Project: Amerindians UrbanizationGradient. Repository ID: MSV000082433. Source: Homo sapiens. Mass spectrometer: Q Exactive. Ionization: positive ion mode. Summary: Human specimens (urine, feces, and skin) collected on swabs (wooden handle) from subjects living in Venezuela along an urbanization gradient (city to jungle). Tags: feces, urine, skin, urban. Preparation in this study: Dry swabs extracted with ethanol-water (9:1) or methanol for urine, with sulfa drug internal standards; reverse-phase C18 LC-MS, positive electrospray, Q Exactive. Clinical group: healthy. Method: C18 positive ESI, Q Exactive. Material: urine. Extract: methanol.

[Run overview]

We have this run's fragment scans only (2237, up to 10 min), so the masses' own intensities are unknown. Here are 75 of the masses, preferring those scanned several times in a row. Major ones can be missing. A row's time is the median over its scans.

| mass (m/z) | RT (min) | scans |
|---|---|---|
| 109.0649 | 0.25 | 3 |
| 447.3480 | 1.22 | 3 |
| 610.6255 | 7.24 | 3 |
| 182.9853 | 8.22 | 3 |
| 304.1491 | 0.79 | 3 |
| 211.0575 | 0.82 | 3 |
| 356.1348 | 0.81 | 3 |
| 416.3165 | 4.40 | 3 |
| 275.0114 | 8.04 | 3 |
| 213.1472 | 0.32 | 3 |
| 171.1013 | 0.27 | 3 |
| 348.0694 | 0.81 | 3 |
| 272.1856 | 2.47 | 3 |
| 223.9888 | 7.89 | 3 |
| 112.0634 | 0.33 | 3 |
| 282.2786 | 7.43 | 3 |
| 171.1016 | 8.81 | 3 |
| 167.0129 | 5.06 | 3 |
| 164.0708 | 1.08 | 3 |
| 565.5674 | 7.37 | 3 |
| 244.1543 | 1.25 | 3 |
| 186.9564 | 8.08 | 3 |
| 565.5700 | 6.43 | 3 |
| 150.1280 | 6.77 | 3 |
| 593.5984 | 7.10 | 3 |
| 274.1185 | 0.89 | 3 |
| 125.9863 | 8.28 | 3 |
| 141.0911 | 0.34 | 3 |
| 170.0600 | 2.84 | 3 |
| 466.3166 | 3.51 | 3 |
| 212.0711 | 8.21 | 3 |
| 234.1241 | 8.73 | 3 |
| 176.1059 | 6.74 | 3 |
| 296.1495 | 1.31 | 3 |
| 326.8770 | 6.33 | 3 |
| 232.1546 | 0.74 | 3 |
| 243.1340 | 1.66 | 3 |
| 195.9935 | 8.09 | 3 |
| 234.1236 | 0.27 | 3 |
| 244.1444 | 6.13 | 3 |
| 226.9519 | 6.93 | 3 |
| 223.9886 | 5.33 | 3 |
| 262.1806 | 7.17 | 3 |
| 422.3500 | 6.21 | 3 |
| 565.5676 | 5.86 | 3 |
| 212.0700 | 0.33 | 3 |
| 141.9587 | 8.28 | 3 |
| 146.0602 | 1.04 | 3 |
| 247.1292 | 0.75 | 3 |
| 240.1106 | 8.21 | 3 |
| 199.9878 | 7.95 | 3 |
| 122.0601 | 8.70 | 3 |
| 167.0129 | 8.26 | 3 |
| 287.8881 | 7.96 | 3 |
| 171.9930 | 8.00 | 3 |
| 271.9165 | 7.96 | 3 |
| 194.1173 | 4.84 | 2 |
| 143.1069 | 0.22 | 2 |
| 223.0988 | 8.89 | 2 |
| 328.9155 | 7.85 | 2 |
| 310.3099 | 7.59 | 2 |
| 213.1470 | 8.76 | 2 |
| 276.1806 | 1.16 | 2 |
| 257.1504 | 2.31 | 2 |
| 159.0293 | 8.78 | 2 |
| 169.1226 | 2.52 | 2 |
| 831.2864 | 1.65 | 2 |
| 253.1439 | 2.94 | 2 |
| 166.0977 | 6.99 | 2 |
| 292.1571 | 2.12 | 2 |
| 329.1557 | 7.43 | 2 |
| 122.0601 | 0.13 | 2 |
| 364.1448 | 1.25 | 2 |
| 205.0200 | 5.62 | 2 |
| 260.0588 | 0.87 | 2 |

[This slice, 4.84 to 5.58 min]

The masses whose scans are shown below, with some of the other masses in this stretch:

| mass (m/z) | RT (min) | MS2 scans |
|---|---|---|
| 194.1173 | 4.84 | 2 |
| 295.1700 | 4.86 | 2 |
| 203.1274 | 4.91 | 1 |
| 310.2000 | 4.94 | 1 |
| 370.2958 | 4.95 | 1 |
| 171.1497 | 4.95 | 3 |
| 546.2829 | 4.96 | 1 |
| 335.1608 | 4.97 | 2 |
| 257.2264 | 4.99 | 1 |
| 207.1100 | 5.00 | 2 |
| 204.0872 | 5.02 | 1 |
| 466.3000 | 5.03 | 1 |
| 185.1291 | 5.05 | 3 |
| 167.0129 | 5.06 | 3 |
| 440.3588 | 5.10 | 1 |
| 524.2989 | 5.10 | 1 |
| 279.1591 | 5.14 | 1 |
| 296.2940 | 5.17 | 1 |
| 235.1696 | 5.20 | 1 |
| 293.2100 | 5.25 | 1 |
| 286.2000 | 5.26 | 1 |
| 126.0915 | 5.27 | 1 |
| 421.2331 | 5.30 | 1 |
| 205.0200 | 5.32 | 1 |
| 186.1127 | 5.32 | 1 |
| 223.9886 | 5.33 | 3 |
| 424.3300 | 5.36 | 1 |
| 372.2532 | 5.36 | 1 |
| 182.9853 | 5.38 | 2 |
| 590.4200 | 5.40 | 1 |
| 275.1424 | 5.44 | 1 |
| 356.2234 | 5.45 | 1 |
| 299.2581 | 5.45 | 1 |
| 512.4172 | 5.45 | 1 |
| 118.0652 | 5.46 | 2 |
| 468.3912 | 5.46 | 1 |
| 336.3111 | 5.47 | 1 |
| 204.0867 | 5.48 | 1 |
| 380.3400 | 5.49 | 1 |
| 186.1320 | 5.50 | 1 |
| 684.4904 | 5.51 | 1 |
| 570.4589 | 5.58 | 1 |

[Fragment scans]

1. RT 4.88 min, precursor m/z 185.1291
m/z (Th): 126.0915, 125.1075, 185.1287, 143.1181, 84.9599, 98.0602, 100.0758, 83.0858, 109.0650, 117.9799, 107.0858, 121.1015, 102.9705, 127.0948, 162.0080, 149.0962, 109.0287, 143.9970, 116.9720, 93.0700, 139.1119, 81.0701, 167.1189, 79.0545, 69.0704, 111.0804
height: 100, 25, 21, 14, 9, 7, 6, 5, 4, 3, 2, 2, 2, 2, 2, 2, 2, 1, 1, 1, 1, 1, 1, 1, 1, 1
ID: Ion C9H17N2O2+, likely [M+H]+ of C9H16N2O2; structure open.
Possible structures for C9H16N2O2 [M+H]+ (probability): N-[3-(2-oxopyrrolidin-1-yl)propyl]acetamide, CC(=O)NCCCN1CCCC1=O (0.43) | none of these (0.57)
Assigned peaks: 83.0858 C6H11+ | 98.0602 C5H8NO+ loss of C4H9NO | 100.0758 C5H10NO+ loss of C4H7NO | 125.1075 C7H13N2+ loss of C2H4O2 | 126.0915 C7H12NO+ loss of C2H5NO | 143.1181 C7H15N2O+ loss of C2H2O | 185.1287 C9H17N2O2+ precursor

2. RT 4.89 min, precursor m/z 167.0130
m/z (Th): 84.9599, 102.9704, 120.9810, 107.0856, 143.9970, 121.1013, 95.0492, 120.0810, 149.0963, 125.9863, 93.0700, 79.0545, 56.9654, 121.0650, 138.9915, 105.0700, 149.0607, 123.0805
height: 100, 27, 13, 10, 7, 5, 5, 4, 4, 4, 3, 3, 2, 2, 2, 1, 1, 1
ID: Reads as inorganic or metal-containing ion.

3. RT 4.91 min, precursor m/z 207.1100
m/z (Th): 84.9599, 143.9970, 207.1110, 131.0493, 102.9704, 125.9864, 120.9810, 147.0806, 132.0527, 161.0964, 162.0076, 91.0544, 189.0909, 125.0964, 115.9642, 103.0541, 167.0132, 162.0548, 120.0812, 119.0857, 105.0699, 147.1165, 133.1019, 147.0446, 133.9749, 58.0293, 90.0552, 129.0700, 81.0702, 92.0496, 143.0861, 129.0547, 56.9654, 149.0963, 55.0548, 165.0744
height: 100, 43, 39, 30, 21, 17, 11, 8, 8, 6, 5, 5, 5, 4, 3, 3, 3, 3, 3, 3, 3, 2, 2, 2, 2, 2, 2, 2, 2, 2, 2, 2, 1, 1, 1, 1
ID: Tentative composition C9H16N2NaO2+. Another ion of the same compound would help confirm this. Some main peaks are unassigned, so the spectrum may be mixed.

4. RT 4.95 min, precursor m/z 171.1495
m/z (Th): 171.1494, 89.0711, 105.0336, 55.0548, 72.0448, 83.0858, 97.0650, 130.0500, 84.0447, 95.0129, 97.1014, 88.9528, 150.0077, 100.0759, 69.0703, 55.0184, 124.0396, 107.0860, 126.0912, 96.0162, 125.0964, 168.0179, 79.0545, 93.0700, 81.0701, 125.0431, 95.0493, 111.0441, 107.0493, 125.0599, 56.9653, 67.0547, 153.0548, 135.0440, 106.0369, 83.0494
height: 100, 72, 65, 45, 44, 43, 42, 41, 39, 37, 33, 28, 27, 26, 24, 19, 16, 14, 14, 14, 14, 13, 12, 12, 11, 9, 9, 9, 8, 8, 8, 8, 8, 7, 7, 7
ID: Tentative composition C9H19N2O+.
Assigned peaks: 55.0184 C3H3O+ | 55.0548 C4H7+ | 67.0547 C5H7+ | 69.0703 C5H9+ | 72.0448 C3H6NO+ loss of C6H13N | 79.0545 C6H7+ | 81.0701 C6H9+ loss of C3H10N2O | 83.0494 C5H7O+ loss of C4H12N2 | 83.0858 C6H11+ loss of C3H8N2O | 84.0447 C4H6NO+ loss of C5H13N | 89.0711 C3H9N2O+ loss of C6H10 | 93.0700 C7H9+ | 97.0650 C6H9O+ loss of C3H10N2 | 97.1014 C7H13+ loss of C2H6N2O | 100.0759 C5H10NO+ loss of C4H9N | 107.0860 C8H11+ | 125.0964 C8H13O+ loss of CH6N2 | 126.0912 C7H12NO+ loss of C2H7N | 171.1494 C9H19N2O+ precursor

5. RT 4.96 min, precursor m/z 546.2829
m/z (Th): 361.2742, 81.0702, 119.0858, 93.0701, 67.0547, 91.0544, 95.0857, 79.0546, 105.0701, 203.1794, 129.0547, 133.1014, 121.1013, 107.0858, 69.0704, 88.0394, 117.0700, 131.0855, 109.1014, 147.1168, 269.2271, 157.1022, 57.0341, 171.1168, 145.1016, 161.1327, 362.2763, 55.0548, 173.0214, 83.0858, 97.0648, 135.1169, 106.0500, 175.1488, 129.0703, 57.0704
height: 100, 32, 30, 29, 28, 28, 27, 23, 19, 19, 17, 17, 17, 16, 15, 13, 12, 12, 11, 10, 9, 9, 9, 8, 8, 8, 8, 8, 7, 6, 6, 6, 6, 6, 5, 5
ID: Tentatively the lipid LPS 20:4 (C26H44NO9P, [M+H]+).
Assigned peaks: 55.0548 C4H7+ | 57.0341 C3H5O+ | 57.0704 C4H9+ | 67.0547 C5H7+ | 69.0704 C5H9+ | 79.0546 C6H7+ | 81.0702 C6H9+ | 83.0858 C6H11+ | 88.0394 C3H6NO2+ | 91.0544 C7H7+ | 93.0701 C7H9+ | 95.0857 C7H11+ | 97.0648 C6H9O+ | 105.0701 C8H9+ | 106.0500 C3H8NO3+ | 107.0858 C8H11+ | 109.1014 C8H13+ | 117.0700 C9H9+ | 119.0858 C9H11+ | 121.1013 C9H13+ | 129.0547 C6H9O3+ | 129.0703 C10H9+ | 131.0855 C10H11+ | 133.1014 C10H13+ | 135.1169 C10H15+ | 145.1016 C11H13+ | 147.1168 C11H15+ | 157.1022 C12H13+ | 161.1327 C12H17+ | 171.1168 C13H15+ | 173.0214 C3H10O6P+ | 175.1488 C13H19+ | 203.1794 C15H23+ | 269.2271 C20H29+ | 361.2742 C23H37O3+

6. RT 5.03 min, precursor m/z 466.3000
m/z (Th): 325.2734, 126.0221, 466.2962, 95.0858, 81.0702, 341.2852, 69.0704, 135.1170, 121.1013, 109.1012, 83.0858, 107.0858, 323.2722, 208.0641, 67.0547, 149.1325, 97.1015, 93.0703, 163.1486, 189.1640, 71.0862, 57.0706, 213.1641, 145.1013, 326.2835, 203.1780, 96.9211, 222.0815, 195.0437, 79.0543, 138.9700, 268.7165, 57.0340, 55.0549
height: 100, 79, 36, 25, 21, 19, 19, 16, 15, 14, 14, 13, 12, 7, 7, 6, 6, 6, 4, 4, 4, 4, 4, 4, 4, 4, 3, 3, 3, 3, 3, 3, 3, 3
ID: Ion formula C26H44NO4S+; adduct and structure open.
Assigned peaks: 57.0706 C4H9+ | 67.0547 C5H7+ | 69.0704 C5H9+ | 71.0862 C5H11+ | 81.0702 C6H9+ | 83.0858 C6H11+ | 93.0703 C7H9+ | 95.0858 C7H11+ | 97.1015 C7H13+ | 107.0858 C8H11+ | 109.1012 C8H13+ | 121.1013 C9H13+ | 126.0221 C2H8NO3S+ | 135.1170 C10H15+ | 145.1013 C11H13+ | 149.1325 C11H17+ | 163.1486 C12H19+ | 189.1640 C14H21+ | 208.0641 C7H14NO4S+ | 213.1641 C16H21+ | 323.2722 C24H35+ | 325.2734 C20H37O3+ | 341.2852 C24H37O+ | 466.2962 C26H44NO4S+ precursor

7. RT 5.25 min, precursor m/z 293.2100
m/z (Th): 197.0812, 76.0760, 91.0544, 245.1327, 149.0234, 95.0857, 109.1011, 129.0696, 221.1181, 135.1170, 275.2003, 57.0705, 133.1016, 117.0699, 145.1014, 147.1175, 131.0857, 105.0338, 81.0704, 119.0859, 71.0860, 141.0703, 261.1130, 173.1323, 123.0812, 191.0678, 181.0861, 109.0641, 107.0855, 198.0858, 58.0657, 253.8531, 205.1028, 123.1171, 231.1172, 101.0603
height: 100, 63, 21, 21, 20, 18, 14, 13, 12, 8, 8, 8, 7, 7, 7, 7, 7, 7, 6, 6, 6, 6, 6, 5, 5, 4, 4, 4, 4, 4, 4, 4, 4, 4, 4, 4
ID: Tentative composition C18H29O3+. This scan alone may not settle the call.

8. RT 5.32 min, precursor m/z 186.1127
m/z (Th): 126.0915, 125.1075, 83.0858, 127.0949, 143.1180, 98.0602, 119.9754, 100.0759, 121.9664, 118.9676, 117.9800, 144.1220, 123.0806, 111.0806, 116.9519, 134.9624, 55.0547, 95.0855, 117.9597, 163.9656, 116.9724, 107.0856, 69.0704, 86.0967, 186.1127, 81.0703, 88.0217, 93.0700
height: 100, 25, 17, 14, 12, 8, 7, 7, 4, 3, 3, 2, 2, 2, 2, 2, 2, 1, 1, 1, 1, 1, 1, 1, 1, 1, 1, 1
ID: Ion C9H16NO3+, likely [M+H]+ of C9H15NO3; structure open. This scan alone may not settle the call.
Assigned peaks: 83.0858 C6H11+ | 98.0602 C5H8NO+ loss of C4H8O2 | 100.0759 C5H10NO+ loss of C4H6O2 | 126.0915 C7H12NO+ loss of C2H4O2 | 186.1127 C9H16NO3+ precursor

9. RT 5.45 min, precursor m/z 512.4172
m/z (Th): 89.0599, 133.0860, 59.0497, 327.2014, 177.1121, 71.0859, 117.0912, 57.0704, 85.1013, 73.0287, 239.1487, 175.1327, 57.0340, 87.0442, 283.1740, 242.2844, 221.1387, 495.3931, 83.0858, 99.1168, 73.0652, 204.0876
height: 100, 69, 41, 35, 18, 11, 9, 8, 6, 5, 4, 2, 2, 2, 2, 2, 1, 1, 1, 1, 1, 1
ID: Level 3: related to the [M+NH4]+ ion of Polidocanol, CCCCCCCCCCCCOCCOCCOCCOCCOCCOCCOCCOCCOCCO, with -C4H8O2 (-88.0524 Da). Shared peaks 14, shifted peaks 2. Formula C26H54O8, [M+NH4]+. Treat the relationship as a lead only.
Assigned peaks: 57.0704 C4H9+ | 71.0859 C5H11+ | 73.0652 C4H9O+ | 83.0858 C6H11+ | 85.1013 C6H13+ | 87.0442 C4H7O2+ | 89.0599 C4H9O2+ | 99.1168 C7H15+ | 117.0912 C6H13O2+ | 133.0860 C6H13O3+ | 177.1121 C8H17O4+ | 221.1387 C10H21O5+ | 239.1487 C10H23O6+ | 283.1740 C12H27O7+ | 327.2014 C14H31O8+

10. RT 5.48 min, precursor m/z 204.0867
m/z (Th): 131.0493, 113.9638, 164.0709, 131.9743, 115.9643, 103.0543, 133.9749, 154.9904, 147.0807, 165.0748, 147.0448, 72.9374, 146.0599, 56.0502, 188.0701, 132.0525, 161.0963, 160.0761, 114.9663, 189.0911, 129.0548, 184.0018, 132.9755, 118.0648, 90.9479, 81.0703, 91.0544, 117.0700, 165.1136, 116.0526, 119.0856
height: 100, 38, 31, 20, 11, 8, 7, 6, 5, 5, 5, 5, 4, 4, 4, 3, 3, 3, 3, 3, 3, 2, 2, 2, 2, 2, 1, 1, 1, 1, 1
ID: Tentative composition C8H14NO5+. The call may need more than this one scan. Some main peaks are unassigned, so the spectrum may be mixed.

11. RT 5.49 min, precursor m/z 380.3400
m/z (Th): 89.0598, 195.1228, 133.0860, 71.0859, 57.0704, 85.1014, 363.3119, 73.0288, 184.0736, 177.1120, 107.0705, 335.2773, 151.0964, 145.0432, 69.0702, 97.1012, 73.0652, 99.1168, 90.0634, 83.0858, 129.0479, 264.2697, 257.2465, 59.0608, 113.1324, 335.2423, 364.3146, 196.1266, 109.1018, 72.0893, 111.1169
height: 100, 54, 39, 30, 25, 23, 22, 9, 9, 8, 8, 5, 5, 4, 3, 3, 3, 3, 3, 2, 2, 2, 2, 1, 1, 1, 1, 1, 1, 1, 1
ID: Likely 3,6,9,12-Tetraoxatetracosan-1-ol, CCCCCCCCCCCCOCCOCCOCCOCCO or a close isomer (C20H42O5, [M+NH4]+). Likely class: Organooxygen compounds.
Assigned peaks: 57.0704 C4H9+ | 71.0859 C5H11+ | 73.0288 C3H5O2+ | 85.1014 C6H13+ | 107.0705 C4H11O3+ | 151.0964 C6H15O4+ | 195.1228 C8H19O5+ | 363.3119 C20H43O5+ loss of NH3

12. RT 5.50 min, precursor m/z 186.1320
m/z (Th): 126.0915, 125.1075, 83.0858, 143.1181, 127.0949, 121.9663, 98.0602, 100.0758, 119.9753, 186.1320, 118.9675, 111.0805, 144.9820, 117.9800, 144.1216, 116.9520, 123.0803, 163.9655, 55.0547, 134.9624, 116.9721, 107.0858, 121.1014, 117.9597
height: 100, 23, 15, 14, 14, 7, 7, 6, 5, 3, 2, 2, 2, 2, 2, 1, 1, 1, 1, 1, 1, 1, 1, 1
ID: Ion C9H17N2O2+, likely [M+H]+ of C9H16N2O2; structure open. What was isolated is the M+1 isotope of that ion.

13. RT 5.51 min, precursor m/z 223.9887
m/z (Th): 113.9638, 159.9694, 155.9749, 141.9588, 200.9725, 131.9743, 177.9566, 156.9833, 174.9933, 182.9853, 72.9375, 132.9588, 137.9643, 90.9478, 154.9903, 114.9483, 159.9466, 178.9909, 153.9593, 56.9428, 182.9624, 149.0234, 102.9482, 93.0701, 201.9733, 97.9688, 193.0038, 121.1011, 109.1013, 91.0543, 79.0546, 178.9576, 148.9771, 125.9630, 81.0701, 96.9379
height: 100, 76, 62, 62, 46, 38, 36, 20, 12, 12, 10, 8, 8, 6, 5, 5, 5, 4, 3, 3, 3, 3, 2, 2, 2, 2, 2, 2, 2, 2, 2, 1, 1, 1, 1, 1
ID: Reads as inorganic or metal-containing ion.

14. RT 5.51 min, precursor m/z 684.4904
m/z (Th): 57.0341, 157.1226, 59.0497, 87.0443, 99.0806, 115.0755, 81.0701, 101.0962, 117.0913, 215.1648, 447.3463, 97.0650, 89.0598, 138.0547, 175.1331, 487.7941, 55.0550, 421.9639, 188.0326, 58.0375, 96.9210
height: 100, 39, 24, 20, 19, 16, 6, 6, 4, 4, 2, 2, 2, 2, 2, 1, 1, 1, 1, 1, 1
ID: Tentative composition C34H70NO12+.
Assigned peaks: 57.0341 C3H5O+ | 59.0497 C3H7O+ | 81.0701 C6H9+ | 87.0443 C4H7O2+ | 99.0806 C6H11O+ | 101.0962 C6H13O+ | 115.0755 C6H11O2+ | 117.0913 C6H13O2+ | 157.1226 C9H17O2+ | 215.1648 C12H23O3+

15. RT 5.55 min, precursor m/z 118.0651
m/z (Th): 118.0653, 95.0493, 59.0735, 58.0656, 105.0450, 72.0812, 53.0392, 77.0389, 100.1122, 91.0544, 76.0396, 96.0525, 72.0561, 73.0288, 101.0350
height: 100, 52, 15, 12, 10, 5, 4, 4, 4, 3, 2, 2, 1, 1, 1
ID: Ion formula C8H8N+; adduct and structure open.

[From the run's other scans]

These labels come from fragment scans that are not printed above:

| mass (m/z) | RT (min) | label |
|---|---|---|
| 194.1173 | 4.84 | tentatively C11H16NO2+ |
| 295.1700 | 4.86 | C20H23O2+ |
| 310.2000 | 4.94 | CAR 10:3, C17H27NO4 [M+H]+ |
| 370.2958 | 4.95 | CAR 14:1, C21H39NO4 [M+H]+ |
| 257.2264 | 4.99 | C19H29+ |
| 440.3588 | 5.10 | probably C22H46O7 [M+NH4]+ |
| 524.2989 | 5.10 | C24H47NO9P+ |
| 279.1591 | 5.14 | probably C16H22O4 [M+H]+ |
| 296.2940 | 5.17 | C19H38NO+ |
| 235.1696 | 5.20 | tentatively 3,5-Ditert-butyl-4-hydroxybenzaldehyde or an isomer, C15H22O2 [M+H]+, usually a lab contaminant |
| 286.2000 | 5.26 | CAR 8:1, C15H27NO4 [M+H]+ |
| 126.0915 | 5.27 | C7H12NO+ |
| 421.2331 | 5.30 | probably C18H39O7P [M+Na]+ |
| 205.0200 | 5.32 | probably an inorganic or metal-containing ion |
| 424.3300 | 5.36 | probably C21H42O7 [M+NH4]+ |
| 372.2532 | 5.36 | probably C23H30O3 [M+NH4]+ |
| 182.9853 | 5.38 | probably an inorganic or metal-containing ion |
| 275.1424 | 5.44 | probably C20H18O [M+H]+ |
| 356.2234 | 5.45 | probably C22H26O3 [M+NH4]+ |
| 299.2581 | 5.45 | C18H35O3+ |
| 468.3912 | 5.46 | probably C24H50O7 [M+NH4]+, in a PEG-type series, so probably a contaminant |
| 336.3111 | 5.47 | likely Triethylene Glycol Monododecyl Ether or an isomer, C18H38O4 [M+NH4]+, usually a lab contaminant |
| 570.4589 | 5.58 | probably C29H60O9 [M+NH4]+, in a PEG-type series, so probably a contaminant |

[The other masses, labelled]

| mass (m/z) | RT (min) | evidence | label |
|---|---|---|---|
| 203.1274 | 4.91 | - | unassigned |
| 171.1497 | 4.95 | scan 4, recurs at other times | tentatively C9H19N2O+ (perhaps background, or a peak's tail) |
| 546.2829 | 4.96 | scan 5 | tentatively LPS 20:4, C26H44NO9P [M+H]+ |
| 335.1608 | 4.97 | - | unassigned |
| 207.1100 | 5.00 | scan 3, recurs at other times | tentatively C9H16N2NaO2+ (the spectrum may be mixed) (perhaps background, or a peak's tail) |
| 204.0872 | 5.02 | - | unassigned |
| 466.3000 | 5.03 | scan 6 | C26H44NO4S+ |
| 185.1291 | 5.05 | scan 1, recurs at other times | probably C9H16N2O2 [M+H]+ (perhaps background, or a peak's tail) |
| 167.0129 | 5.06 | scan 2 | probably an inorganic or metal-containing ion |
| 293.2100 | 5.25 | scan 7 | tentatively C18H29O3+ |
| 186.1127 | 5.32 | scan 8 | probably C9H15NO3 [M+H]+ |
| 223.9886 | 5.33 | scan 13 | probably an inorganic or metal-containing ion |
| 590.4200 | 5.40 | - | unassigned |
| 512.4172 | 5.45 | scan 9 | probably C26H54O8 [M+NH4]+, in a PEG-type series, so probably a contaminant |
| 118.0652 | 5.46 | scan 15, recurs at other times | probably C8H8N+ (perhaps background, or a peak's tail) |
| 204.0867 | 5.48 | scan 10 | tentatively C8H14NO5+ (the spectrum may be mixed) |
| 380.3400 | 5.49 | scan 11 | likely 3,6,9,12-Tetraoxatetracosan-1-ol or an isomer, C20H42O5 [M+NH4]+, usually a lab contaminant |
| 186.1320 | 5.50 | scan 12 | perhaps an isotope peak of C9H17N2O2+ |
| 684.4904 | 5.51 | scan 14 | tentatively C34H70NO12+ |